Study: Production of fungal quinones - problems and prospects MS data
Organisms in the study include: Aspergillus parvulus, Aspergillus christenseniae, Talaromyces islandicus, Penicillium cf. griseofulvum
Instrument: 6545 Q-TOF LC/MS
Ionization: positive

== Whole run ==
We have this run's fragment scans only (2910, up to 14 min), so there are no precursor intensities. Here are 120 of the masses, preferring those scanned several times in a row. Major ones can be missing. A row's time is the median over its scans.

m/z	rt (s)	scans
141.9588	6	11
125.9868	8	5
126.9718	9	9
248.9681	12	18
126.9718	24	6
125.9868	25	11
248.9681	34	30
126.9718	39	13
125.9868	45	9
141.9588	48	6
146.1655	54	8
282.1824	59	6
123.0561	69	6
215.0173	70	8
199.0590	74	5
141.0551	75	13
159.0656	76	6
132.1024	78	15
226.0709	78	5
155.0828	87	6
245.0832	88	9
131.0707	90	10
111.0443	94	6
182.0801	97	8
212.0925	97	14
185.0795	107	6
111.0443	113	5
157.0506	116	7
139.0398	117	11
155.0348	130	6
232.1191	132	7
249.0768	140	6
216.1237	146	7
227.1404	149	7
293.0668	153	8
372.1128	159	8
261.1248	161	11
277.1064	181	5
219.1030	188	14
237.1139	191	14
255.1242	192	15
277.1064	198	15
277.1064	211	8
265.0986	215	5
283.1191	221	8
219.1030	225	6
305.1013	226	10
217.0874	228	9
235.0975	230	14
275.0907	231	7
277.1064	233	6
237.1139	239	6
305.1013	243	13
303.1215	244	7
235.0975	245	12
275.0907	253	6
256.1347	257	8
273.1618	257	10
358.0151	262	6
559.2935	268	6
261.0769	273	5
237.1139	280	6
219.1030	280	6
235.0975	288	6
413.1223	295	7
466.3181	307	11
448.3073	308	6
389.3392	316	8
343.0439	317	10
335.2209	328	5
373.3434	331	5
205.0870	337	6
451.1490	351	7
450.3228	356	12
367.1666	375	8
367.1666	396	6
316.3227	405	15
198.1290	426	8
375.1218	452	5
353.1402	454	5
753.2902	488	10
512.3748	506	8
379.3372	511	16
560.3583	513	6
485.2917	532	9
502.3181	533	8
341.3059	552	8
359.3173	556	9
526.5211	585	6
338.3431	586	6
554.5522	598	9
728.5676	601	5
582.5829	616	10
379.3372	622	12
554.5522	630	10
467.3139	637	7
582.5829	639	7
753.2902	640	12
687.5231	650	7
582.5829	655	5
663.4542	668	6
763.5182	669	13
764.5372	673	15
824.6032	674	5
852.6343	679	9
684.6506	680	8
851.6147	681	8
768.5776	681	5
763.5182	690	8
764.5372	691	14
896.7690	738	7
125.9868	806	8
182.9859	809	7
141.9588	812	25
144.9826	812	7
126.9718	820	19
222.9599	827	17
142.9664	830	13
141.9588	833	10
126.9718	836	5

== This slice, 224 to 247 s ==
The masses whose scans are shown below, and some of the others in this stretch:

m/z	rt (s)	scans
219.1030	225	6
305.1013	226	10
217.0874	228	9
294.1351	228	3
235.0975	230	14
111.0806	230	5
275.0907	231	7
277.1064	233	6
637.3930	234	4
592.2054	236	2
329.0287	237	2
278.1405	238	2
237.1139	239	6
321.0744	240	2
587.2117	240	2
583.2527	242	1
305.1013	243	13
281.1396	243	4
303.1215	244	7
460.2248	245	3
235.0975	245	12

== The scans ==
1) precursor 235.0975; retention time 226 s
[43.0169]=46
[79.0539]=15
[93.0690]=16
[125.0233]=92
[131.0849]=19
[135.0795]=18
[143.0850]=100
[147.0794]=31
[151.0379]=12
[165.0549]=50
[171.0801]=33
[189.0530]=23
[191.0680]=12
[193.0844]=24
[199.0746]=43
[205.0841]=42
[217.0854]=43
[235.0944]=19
The ion is C13H15O4+. Confidence 1.00.
Annotated peaks:
  43.0169 C2H3O+ (loss of C11H12O3)
  79.0539 C6H7+ (loss of C7H8O4)
  93.0690 C7H9+ (loss of C6H6O4)
  125.0233 C6H5O3+ (loss of C7H10O)
  131.0849 C10H11+ (loss of C3H4O4)
  135.0795 C9H11O+ (loss of C4H4O3)
  143.0850 C11H11+ (loss of C2H4O4)
  147.0794 C10H11O+ (loss of C3H4O3)
  151.0379 C8H7O3+ (loss of C5H8O)
  165.0549 C9H9O3+ (loss of C4H6O)
  171.0801 C12H11O+ (loss of CH2O2 + H2O)
  189.0530 C11H9O3+ (loss of C2H6O)
  193.0844 C11H13O3+ (loss of C2H2O)
  199.0746 C13H11O2+ (loss of 2 H2O)
  205.0841 C12H13O3+ (loss of CH2O)
  217.0854 C13H13O3+ (loss of H2O)
  235.0944 precursor

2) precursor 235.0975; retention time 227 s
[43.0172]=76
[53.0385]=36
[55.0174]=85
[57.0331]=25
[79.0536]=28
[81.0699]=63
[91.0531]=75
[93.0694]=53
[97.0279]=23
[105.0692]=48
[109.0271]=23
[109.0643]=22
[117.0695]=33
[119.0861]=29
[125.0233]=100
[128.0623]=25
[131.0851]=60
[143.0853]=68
The ion is C13H15O4+. Confidence 0.99.
Annotated peaks:
  43.0172 C2H3O+ (loss of C11H12O3)
  53.0385 C4H5+ (loss of C9H10O4)
  55.0174 C3H3O+ (loss of C10H12O3)
  57.0331 C3H5O+ (loss of C10H10O3)
  79.0536 C6H7+ (loss of C7H8O4)
  81.0699 C6H9+ (loss of C7H6O4)
  91.0531 C7H7+ (loss of C6H8O4)
  93.0694 C7H9+ (loss of C6H6O4)
  97.0279 C5H5O2+ (loss of C8H10O2)
  105.0692 C8H9+ (loss of C5H6O4)
  109.0271 C6H5O2+ (loss of C7H10O2)
  109.0643 C7H9O+ (loss of C6H6O3)
  117.0695 C9H9+ (loss of C4H6O4)
  119.0861 C9H11+ (loss of C4H4O4)
  125.0233 C6H5O3+ (loss of C7H10O)
  128.0623 C10H8+•
  131.0851 C10H11+ (loss of C3H4O4)
  143.0853 C11H11+ (loss of C2H4O4)

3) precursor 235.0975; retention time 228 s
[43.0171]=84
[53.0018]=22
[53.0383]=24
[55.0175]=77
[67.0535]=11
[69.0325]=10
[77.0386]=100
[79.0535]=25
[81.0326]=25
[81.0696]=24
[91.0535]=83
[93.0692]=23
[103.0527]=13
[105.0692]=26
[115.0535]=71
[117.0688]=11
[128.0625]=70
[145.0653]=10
The ion is C13H15O4+. Confidence 1.00.
Annotated peaks:
  43.0171 C2H3O+ (loss of C11H12O3)
  53.0018 C3HO+ (loss of C10H14O3)
  53.0383 C4H5+ (loss of C9H10O4)
  55.0175 C3H3O+ (loss of C10H12O3)
  67.0535 C5H7+ (loss of C8H8O4)
  69.0325 C4H5O+ (loss of C9H10O3)
  77.0386 C6H5+ (loss of C7H10O4)
  79.0535 C6H7+ (loss of C7H8O4)
  81.0326 C5H5O+ (loss of C8H10O3)
  81.0696 C6H9+ (loss of C7H6O4)
  91.0535 C7H7+ (loss of C6H8O4)
  93.0692 C7H9+ (loss of C6H6O4)
  105.0692 C8H9+ (loss of C5H6O4)
  115.0535 C9H7+ (loss of C4H8O4)
  117.0688 C9H9+ (loss of C4H6O4)
  128.0625 C10H8+•

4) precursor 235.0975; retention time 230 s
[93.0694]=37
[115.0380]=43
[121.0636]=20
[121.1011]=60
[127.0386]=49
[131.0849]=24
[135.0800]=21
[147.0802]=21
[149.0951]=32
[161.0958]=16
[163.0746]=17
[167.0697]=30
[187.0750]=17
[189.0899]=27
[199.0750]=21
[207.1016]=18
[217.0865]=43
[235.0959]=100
Likely formula C13H14O4 ([M+H]+, ion C13H15O4+). Confidence 0.90.
Chance of each structure for C13H14O4 [M+H]+:
  CC1OC(=O)C2=C1OC1C=CCC(C)(C1)C2=O 14%
  something else 86%
Annotated peaks:
  93.0694 C7H9+ (loss of C6H6O4)
  115.0380 C5H7O3+ (loss of C8H8O)
  121.0636 C8H9O+ (loss of C5H6O3)
  121.1011 C9H13+ (loss of C4H2O4)
  127.0386 C6H7O3+ (loss of C7H8O)
  131.0849 C10H11+ (loss of C3H4O4)
  135.0800 C9H11O+ (loss of C4H4O3)
  147.0802 C10H11O+ (loss of C3H4O3)
  149.0951 C10H13O+ (loss of C3H2O3)
  161.0958 C11H13O+ (loss of C2H2O3)
  163.0746 C10H11O2+ (loss of C3H4O2)
  167.0697 C9H11O3+ (loss of C4H4O)
  187.0750 C12H11O2+ (loss of CH4O2)
  189.0899 C12H13O2+ (loss of CH2O2)
  199.0750 C13H11O2+ (loss of 2 H2O)
  207.1016 C12H15O3+ (loss of CO)
  235.0959 precursor

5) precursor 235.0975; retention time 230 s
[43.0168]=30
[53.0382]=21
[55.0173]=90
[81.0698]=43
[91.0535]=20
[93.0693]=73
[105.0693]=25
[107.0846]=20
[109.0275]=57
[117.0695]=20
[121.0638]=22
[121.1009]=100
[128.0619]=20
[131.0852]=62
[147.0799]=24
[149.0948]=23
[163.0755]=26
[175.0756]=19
The ion is C13H15O4+. Confidence 1.00.
Annotated peaks:
  43.0168 C2H3O+ (loss of C11H12O3)
  53.0382 C4H5+ (loss of C9H10O4)
  55.0173 C3H3O+ (loss of C10H12O3)
  81.0698 C6H9+ (loss of C7H6O4)
  91.0535 C7H7+ (loss of C6H8O4)
  93.0693 C7H9+ (loss of C6H6O4)
  105.0693 C8H9+ (loss of C5H6O4)
  107.0846 C8H11+ (loss of C5H4O4)
  109.0275 C6H5O2+ (loss of C7H10O2)
  117.0695 C9H9+ (loss of C4H6O4)
  121.0638 C8H9O+ (loss of C5H6O3)
  121.1009 C9H13+ (loss of C4H2O4)
  128.0619 C10H8+•
  131.0852 C10H11+ (loss of C3H4O4)
  147.0799 C10H11O+ (loss of C3H4O3)
  149.0948 C10H13O+ (loss of C3H2O3)
  163.0755 C10H11O2+ (loss of C3H4O2)
  175.0756 C11H11O2+ (loss of C2H4O2)

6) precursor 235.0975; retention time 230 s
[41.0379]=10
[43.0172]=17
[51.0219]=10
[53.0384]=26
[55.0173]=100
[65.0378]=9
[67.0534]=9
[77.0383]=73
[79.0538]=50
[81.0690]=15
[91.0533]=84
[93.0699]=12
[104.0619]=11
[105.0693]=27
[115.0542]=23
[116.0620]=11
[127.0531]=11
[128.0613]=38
The ion is C13H15O4+. Confidence 1.00.
Annotated peaks:
  41.0379 C3H5+ (loss of C10H10O4)
  43.0172 C2H3O+ (loss of C11H12O3)
  51.0219 C4H3+ (loss of C9H12O4)
  53.0384 C4H5+ (loss of C9H10O4)
  55.0173 C3H3O+ (loss of C10H12O3)
  65.0378 C5H5+ (loss of C8H10O4)
  67.0534 C5H7+ (loss of C8H8O4)
  77.0383 C6H5+ (loss of C7H10O4)
  79.0538 C6H7+ (loss of C7H8O4)
  81.0690 C6H9+ (loss of C7H6O4)
  91.0533 C7H7+ (loss of C6H8O4)
  93.0699 C7H9+ (loss of C6H6O4)
  104.0619 C8H8+•
  105.0693 C8H9+ (loss of C5H6O4)
  115.0542 C9H7+ (loss of C4H8O4)
  116.0620 C9H8+•
  127.0531 C10H7+ (loss of C3H8O4)
  128.0613 C10H8+•

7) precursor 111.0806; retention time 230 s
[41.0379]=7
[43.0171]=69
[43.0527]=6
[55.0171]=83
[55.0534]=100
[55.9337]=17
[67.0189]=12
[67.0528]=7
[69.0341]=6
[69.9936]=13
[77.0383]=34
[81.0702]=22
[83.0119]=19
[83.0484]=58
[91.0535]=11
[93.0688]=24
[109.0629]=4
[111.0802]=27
The ion is C7H11O+. Confidence 0.93. Likely class: Organooxygen compounds.
Annotated peaks:
  41.0379 C3H5+ (loss of C4H6O)
  43.0171 C2H3O+ (loss of C5H8)
  55.0171 C3H3O+ (loss of C4H8)
  55.0534 C4H7+ (loss of C3H4O)
  69.0341 C4H5O+ (loss of C3H6)
  77.0383 C6H5+
  81.0702 C6H9+ (loss of CH2O)
  83.0484 C5H7O+ (loss of C2H4)
  93.0688 C7H9+ (loss of H2O)
  111.0802 precursor

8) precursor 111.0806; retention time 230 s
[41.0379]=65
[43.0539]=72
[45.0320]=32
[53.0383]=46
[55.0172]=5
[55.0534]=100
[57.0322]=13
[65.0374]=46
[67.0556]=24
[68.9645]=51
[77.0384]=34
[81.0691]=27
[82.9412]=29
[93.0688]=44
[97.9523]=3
Tentative composition C7H11O+. Confidence 0.89.
Annotated peaks:
  41.0379 C3H5+ (loss of C4H6O)
  43.0539 C3H7+ (loss of C4H4O)
  53.0383 C4H5+ (loss of C3H6O)
  55.0172 C3H3O+ (loss of C4H8)
  55.0534 C4H7+ (loss of C3H4O)
  65.0374 C5H5+ (loss of C2H6O)
  77.0384 C6H5+
  81.0691 C6H9+ (loss of CH2O)
  93.0688 C7H9+ (loss of H2O)

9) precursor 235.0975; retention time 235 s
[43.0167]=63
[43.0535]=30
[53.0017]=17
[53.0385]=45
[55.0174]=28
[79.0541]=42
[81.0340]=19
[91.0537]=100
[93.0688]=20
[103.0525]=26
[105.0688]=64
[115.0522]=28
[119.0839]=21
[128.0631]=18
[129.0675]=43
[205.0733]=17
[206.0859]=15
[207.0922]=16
The ion is C13H15O4+. Confidence 0.96.
Annotated peaks:
  43.0167 C2H3O+ (loss of C11H12O3)
  43.0535 C3H7+ (loss of C10H8O4)
  53.0017 C3HO+ (loss of C10H14O3)
  53.0385 C4H5+ (loss of C9H10O4)
  55.0174 C3H3O+ (loss of C10H12O3)
  79.0541 C6H7+ (loss of C7H8O4)
  81.0340 C5H5O+ (loss of C8H10O3)
  91.0537 C7H7+ (loss of C6H8O4)
  93.0688 C7H9+ (loss of C6H6O4)
  105.0688 C8H9+ (loss of C5H6O4)

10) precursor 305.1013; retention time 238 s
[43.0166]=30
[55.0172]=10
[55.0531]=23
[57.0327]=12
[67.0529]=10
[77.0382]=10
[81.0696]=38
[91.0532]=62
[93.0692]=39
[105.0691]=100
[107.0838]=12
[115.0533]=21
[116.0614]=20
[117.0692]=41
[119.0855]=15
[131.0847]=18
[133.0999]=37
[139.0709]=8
The ion is C14H18NaO6+. This ion alone may not settle the call. Confidence 0.96.
Annotated peaks:
  55.0172 C3H3O+
  55.0531 C4H7+
  57.0327 C3H5O+
  77.0382 C6H5+
  81.0696 C6H9+
  91.0532 C7H7+
  93.0692 C7H9+
  105.0691 C8H9+
  115.0533 C9H7+ (loss of C5H11NaO6)
  116.0614 C9H8+•
  117.0692 C9H9+ (loss of C5H9NaO6)
  119.0855 C9H11+ (loss of C5H7NaO6)
  131.0847 C10H11+ (loss of C4H7NaO6)
  133.0999 C10H13+ (loss of C4H5NaO6)

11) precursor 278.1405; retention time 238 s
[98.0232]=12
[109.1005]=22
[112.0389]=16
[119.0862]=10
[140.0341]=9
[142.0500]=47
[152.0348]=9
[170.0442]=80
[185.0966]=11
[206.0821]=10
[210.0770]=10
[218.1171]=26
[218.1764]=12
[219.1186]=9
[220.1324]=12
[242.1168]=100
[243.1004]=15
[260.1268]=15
Likely formula C15H19NO4 ([M+H]+, ion C15H20NO4+). Confidence 0.89.
Annotated peaks:
  98.0232 C4H4NO2+ (loss of C11H16O2)
  109.1005 C8H13+ (loss of C7H7NO4)
  112.0389 C5H6NO2+ (loss of C10H14O2)
  140.0341 C6H6NO3+ (loss of C9H14O)
  142.0500 C6H8NO3+ (loss of C9H12O)
  170.0442 C7H8NO4+ (loss of C8H12)
  218.1171 C13H16NO2+ (loss of C2H4O2)
  220.1324 C13H18NO2+ (loss of C2H2O2)
  242.1168 C15H16NO2+ (loss of 2 H2O)
  243.1004 C15H15O3+ (loss of H2O + NH3)
  260.1268 C15H18NO3+ (loss of H2O)

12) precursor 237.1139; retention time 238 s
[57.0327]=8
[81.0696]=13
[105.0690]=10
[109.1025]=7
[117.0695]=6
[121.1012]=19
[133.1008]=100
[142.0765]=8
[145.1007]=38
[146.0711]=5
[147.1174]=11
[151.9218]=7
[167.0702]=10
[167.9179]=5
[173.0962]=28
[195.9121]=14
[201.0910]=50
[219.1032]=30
Likely formula C13H16O4 ([M+H]+, ion C13H17O4+). Confidence 0.89.
Annotated peaks:
  57.0327 C3H5O+ (loss of C10H12O3)
  81.0696 C6H9+ (loss of C7H8O4)
  105.0690 C8H9+ (loss of C5H8O4)
  117.0695 C9H9+ (loss of C4H8O4)
  121.1012 C9H13+ (loss of C4H4O4)
  133.1008 C10H13+ (loss of C3H4O4)
  145.1007 C11H13+ (loss of C2H4O4)
  167.0702 C9H11O3+ (loss of C4H6O)
  173.0962 C12H13O+ (loss of CH2O2 + H2O)
  201.0910 C13H13O2+ (loss of 2 H2O)

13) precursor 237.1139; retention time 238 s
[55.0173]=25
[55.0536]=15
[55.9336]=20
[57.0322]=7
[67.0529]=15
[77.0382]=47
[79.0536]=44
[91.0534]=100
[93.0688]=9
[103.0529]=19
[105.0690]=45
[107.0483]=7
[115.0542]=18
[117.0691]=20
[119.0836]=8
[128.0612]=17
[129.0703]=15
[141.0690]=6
Likely formula C13H16O4 ([M+H]+, ion C13H17O4+). Confidence 0.88.
Annotated peaks:
  55.0173 C3H3O+ (loss of C10H14O3)
  55.0536 C4H7+ (loss of C9H10O4)
  77.0382 C6H5+ (loss of C7H12O4)
  79.0536 C6H7+ (loss of C7H10O4)
  91.0534 C7H7+ (loss of C6H10O4)
  93.0688 C7H9+ (loss of C6H8O4)
  103.0529 C8H7+ (loss of C5H10O4)
  105.0690 C8H9+ (loss of C5H8O4)
  107.0483 C7H7O+ (loss of C6H10O3)
  115.0542 C9H7+ (loss of C4H10O4)
  117.0691 C9H9+ (loss of C4H8O4)
  128.0612 C10H8+•
  129.0703 C10H9+ (loss of C3H8O4)
  141.0690 C11H9+

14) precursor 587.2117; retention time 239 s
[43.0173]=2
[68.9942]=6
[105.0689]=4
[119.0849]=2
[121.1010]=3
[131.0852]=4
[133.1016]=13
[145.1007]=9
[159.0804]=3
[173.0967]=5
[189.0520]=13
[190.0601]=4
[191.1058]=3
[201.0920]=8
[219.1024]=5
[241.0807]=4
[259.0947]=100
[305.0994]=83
Tentative composition C28H36NaO12+. A better scan would help confirm this. Confidence 0.81.
Annotated peaks:
  68.9942 CH2NaO2+
  133.1016 C10H13+
  145.1007 C11H13+
  189.0520 C9H10NaO3+
  259.0947 C15H15O4+

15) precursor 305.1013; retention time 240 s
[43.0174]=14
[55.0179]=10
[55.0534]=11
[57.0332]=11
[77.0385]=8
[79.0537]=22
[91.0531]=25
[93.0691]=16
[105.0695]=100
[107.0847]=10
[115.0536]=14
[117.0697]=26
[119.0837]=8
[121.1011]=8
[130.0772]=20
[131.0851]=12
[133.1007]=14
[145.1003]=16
The ion is C14H18NaO6+. This ion alone may not settle the call. Confidence 0.96.
Annotated peaks:
  43.0174 C2H3O+
  55.0179 C3H3O+
  55.0534 C4H7+
  57.0332 C3H5O+
  77.0385 C6H5+
  79.0537 C6H7+
  91.0531 C7H7+
  93.0691 C7H9+
  105.0695 C8H9+
  107.0847 C8H11+ (loss of C6H7NaO6)
  115.0536 C9H7+ (loss of C5H11NaO6)
  117.0697 C9H9+ (loss of C5H9NaO6)
  121.1011 C9H13+ (loss of C5H5NaO6)
  130.0772 C10H10+•
  131.0851 C10H11+ (loss of C4H7NaO6)
  133.1007 C10H13+ (loss of C4H5NaO6)
  145.1003 C11H13+ (loss of C3H5NaO6)

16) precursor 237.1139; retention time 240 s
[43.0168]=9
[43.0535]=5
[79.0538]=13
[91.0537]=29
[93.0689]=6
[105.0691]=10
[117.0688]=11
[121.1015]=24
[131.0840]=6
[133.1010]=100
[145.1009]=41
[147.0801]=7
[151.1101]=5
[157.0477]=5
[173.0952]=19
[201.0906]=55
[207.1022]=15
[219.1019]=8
Likely formula C13H16O4 ([M+H]+, ion C13H17O4+). Confidence 0.90.
Annotated peaks:
  43.0168 C2H3O+ (loss of C11H14O3)
  43.0535 C3H7+ (loss of C10H10O4)
  79.0538 C6H7+ (loss of C7H10O4)
  91.0537 C7H7+ (loss of C6H10O4)
  93.0689 C7H9+ (loss of C6H8O4)
  105.0691 C8H9+ (loss of C5H8O4)
  117.0688 C9H9+ (loss of C4H8O4)
  121.1015 C9H13+ (loss of C4H4O4)
  133.1010 C10H13+ (loss of C3H4O4)
  145.1009 C11H13+ (loss of C2H4O4)
  147.0801 C10H11O+ (loss of C3H6O3)
  173.0952 C12H13O+ (loss of CH2O2 + H2O)
  201.0906 C13H13O2+ (loss of 2 H2O)
  219.1019 C13H15O3+ (loss of H2O)

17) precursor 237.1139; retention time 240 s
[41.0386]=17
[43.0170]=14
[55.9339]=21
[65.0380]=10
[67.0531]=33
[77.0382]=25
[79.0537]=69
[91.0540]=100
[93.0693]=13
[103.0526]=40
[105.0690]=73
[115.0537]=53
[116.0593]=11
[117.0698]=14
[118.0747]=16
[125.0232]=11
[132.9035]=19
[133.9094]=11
Likely formula C13H16O4 ([M+H]+, ion C13H17O4+). Confidence 0.87.
Annotated peaks:
  41.0386 C3H5+ (loss of C10H12O4)
  43.0170 C2H3O+ (loss of C11H14O3)
  65.0380 C5H5+ (loss of C8H12O4)
  67.0531 C5H7+ (loss of C8H10O4)
  77.0382 C6H5+ (loss of C7H12O4)
  79.0537 C6H7+ (loss of C7H10O4)
  91.0540 C7H7+ (loss of C6H10O4)
  93.0693 C7H9+ (loss of C6H8O4)
  105.0690 C8H9+ (loss of C5H8O4)
  115.0537 C9H7+ (loss of C4H10O4)
  117.0698 C9H9+ (loss of C4H8O4)
  125.0232 C6H5O3+ (loss of C7H12O)

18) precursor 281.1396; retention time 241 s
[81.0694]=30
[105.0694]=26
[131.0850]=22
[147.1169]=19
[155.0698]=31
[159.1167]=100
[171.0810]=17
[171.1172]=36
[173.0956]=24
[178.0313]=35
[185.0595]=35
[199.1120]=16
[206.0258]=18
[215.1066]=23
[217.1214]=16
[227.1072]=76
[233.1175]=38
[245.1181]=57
Likely formula C15H20O5 ([M+H]+, ion C15H21O5+). Confidence 0.96.
Annotated peaks:
  81.0694 C6H9+
  105.0694 C8H9+ (loss of C7H12O5)
  131.0850 C10H11+ (loss of C5H10O5)
  147.1169 C11H15+ (loss of C4H6O5)
  155.0698 C8H11O3+ (loss of C7H10O2)
  159.1167 C12H15+ (loss of C3H6O5)
  171.1172 C13H15+ (loss of C2H6O5)
  173.0956 C12H13O+ (loss of C3H8O4)
  185.0595 C12H9O2+
  199.1120 C14H15O+
  215.1066 C14H15O2+
  217.1214 C14H17O2+ (loss of CH2O2 + H2O)
  233.1175 C14H17O3+ (loss of CH4O2)

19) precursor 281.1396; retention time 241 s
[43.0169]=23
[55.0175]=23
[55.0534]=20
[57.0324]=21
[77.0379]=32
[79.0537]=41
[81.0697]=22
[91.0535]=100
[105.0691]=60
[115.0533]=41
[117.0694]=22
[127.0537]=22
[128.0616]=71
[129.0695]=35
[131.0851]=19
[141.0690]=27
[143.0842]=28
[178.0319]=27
Likely formula C15H20O5 ([M+H]+, ion C15H21O5+). Confidence 0.93. Likely class: Prenol lipids.
Chance of each structure for C15H20O5 [M+H]+:
  Artemisitene, C=C1C(=O)OC2OC3(C)CCC4C(C)CCC1C24OO3 34%
  something else 66%
Annotated peaks:
  43.0169 C2H3O+
  55.0175 C3H3O+
  55.0534 C4H7+
  57.0324 C3H5O+
  77.0379 C6H5+
  79.0537 C6H7+
  81.0697 C6H9+
  91.0535 C7H7+ (loss of C8H14O5)
  105.0691 C8H9+ (loss of C7H12O5)
  115.0533 C9H7+ (loss of C6H14O5)
  117.0694 C9H9+ (loss of C6H12O5)
  127.0537 C10H7+
  128.0616 C10H8+•
  129.0695 C10H9+ (loss of C5H12O5)
  131.0851 C10H11+ (loss of C5H10O5)
  141.0690 C11H9+
  143.0842 C11H11+ (loss of C4H10O5)

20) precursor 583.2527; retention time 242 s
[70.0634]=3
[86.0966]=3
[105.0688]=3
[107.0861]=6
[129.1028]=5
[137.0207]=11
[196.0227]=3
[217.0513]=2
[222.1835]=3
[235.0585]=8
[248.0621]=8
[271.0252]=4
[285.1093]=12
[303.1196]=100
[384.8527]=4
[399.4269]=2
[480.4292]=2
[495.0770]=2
Appears at about the same time as scan 18, and the two masses fit one molecule, C15H20O5, as [M+H]+ there and [2M+Na]+ here. The ion is then C30H40NaO10+.
Annotated peaks:
  107.0861 C8H11+
  137.0207 C5H6NaO3+
  235.0585 C12H11O5+
  285.1093 C15H18NaO4+
  303.1196 C15H20NaO5+

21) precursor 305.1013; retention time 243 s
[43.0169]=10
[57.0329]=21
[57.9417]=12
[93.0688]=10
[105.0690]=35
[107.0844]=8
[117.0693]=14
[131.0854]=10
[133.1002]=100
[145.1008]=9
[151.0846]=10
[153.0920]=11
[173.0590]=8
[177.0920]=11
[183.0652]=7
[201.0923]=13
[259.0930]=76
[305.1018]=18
The ion is C14H18NaO6+. This ion alone may not settle the call. Confidence 0.96.
Annotated peaks:
  43.0169 C2H3O+
  57.0329 C3H5O+
  93.0688 C7H9+
  105.0690 C8H9+
  107.0844 C8H11+ (loss of C6H7NaO6)
  117.0693 C9H9+ (loss of C5H9NaO6)
  131.0854 C10H11+ (loss of C4H7NaO6)
  133.1002 C10H13+ (loss of C4H5NaO6)
  145.1008 C11H13+ (loss of C3H5NaO6)
  173.0590 C11H9O2+
  183.0652 C9H11O4+ (loss of C5H7NaO2)
  259.0930 C13H16NaO4+ (loss of CH2O2)
  305.1018 precursor

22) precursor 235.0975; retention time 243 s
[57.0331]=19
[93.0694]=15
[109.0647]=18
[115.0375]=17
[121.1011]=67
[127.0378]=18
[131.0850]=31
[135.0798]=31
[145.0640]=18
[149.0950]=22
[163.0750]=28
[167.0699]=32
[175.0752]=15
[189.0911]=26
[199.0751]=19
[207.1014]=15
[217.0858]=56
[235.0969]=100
The ion is C13H15O4+. Confidence 1.00.
Annotated peaks:
  57.0331 C3H5O+ (loss of C10H10O3)
  93.0694 C7H9+ (loss of C6H6O4)
  109.0647 C7H9O+ (loss of C6H6O3)
  121.1011 C9H13+ (loss of C4H2O4)
  127.0378 C6H7O3+ (loss of C7H8O)
  131.0850 C10H11+ (loss of C3H4O4)
  135.0798 C9H11O+ (loss of C4H4O3)
  145.0640 C10H9O+ (loss of C3H6O3)
  149.0950 C10H13O+ (loss of C3H2O3)
  163.0750 C10H11O2+ (loss of C3H4O2)
  167.0699 C9H11O3+ (loss of C4H4O)
  175.0752 C11H11O2+ (loss of C2H4O2)
  189.0911 C12H13O2+ (loss of CH2O2)
  199.0751 C13H11O2+ (loss of 2 H2O)
  207.1014 C12H15O3+ (loss of CO)
  217.0858 C13H13O3+ (loss of H2O)
  235.0969 precursor

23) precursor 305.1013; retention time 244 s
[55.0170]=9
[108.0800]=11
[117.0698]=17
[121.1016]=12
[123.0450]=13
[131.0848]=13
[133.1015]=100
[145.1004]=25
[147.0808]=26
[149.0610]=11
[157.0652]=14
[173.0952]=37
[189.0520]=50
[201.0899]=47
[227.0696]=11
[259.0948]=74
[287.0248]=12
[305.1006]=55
The ion is C14H18NaO6+. This ion alone may not settle the call. Confidence 0.98.
Annotated peaks:
  55.0170 C3H3O+
  117.0698 C9H9+ (loss of C5H9NaO6)
  121.1016 C9H13+ (loss of C5H5NaO6)
  131.0848 C10H11+ (loss of C4H7NaO6)
  133.1015 C10H13+ (loss of C4H5NaO6)
  145.1004 C11H13+ (loss of C3H5NaO6)
  147.0808 C10H11O+ (loss of C4H7NaO5)
  157.0652 C11H9O+
  173.0952 C12H13O+ (loss of C2H5NaO5)
  189.0520 C9H10NaO3+ (loss of C5H8O3)
  201.0899 C13H13O2+
  227.0696 C14H11O3+
  305.1006 precursor

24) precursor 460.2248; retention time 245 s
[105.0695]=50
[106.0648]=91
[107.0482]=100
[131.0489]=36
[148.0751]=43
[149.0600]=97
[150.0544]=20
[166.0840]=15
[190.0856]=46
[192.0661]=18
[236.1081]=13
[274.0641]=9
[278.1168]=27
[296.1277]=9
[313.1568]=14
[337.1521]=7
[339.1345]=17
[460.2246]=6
Likely formula C27H29N3O4 ([M+H]+, ion C27H30N3O4+). Confidence 0.95.
Chance of each structure for C27H29N3O4 [M+H]+:
  NC(CC(=O)NC(CC(=O)NC(CC(=O)O)c1ccccc1)c1ccccc1)c1ccccc1 (in silico) 18%
  something else 82%
Annotated peaks:
  105.0695 C8H9+
  106.0648 C7H8N+
  107.0482 C7H7O+
  131.0489 C9H7O+
  148.0751 C9H10NO+
  149.0600 C9H9O2+
  150.0544 C8H8NO2+
  190.0856 C11H12NO2+
  278.1168 C18H16NO2+ (loss of C9H14N2O2)
  296.1277 C18H18NO3+ (loss of C9H12N2O)
  313.1568 C23H21O+ (loss of C4H9N3O3)
  337.1521 C20H21N2O3+ (loss of C7H9NO)
  339.1345 C19H19N2O4+ (loss of C8H11N)
  460.2246 precursor

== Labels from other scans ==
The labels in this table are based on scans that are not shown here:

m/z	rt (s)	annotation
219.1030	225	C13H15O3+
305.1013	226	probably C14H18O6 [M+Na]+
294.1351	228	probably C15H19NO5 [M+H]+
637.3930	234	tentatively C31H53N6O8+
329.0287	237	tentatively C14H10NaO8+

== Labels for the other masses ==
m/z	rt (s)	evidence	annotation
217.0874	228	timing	probably [M+H-H2O]+ of the molecule that gives 235.0975 (C13H14O4)
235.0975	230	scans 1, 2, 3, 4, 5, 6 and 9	probably C13H14O4 [M+H]+
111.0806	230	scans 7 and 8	C7H11O+
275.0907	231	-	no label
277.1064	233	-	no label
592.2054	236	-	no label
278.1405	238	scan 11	probably C15H19NO4 [M+H]+
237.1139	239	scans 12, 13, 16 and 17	probably C13H16O4 [M+H]+
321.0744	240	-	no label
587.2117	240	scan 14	tentatively C28H36NaO12+
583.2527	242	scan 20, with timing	probably [2M+Na]+ of the molecule that gives 281.1396 (C15H20O5)
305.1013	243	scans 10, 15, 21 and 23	probably C14H18NaO6+
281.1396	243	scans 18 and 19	probably C15H20O5 [M+H]+
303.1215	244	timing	probably [M+Na]+ of the molecule that gives 281.1396 (C15H20O5)
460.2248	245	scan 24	probably C27H29N3O4 [M+H]+
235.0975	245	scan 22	C13H15O4+

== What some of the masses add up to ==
- At 230 s, 2 masses probably come from one molecule, C13H14O4: 235.0975 [M+H]+ and 217.0874 [M+H-H2O]+.
- At 243 s, 3 masses probably come from one molecule, C15H20O5: 281.1396 [M+H]+, 303.1215 [M+Na]+ and 583.2527 [2M+Na]+.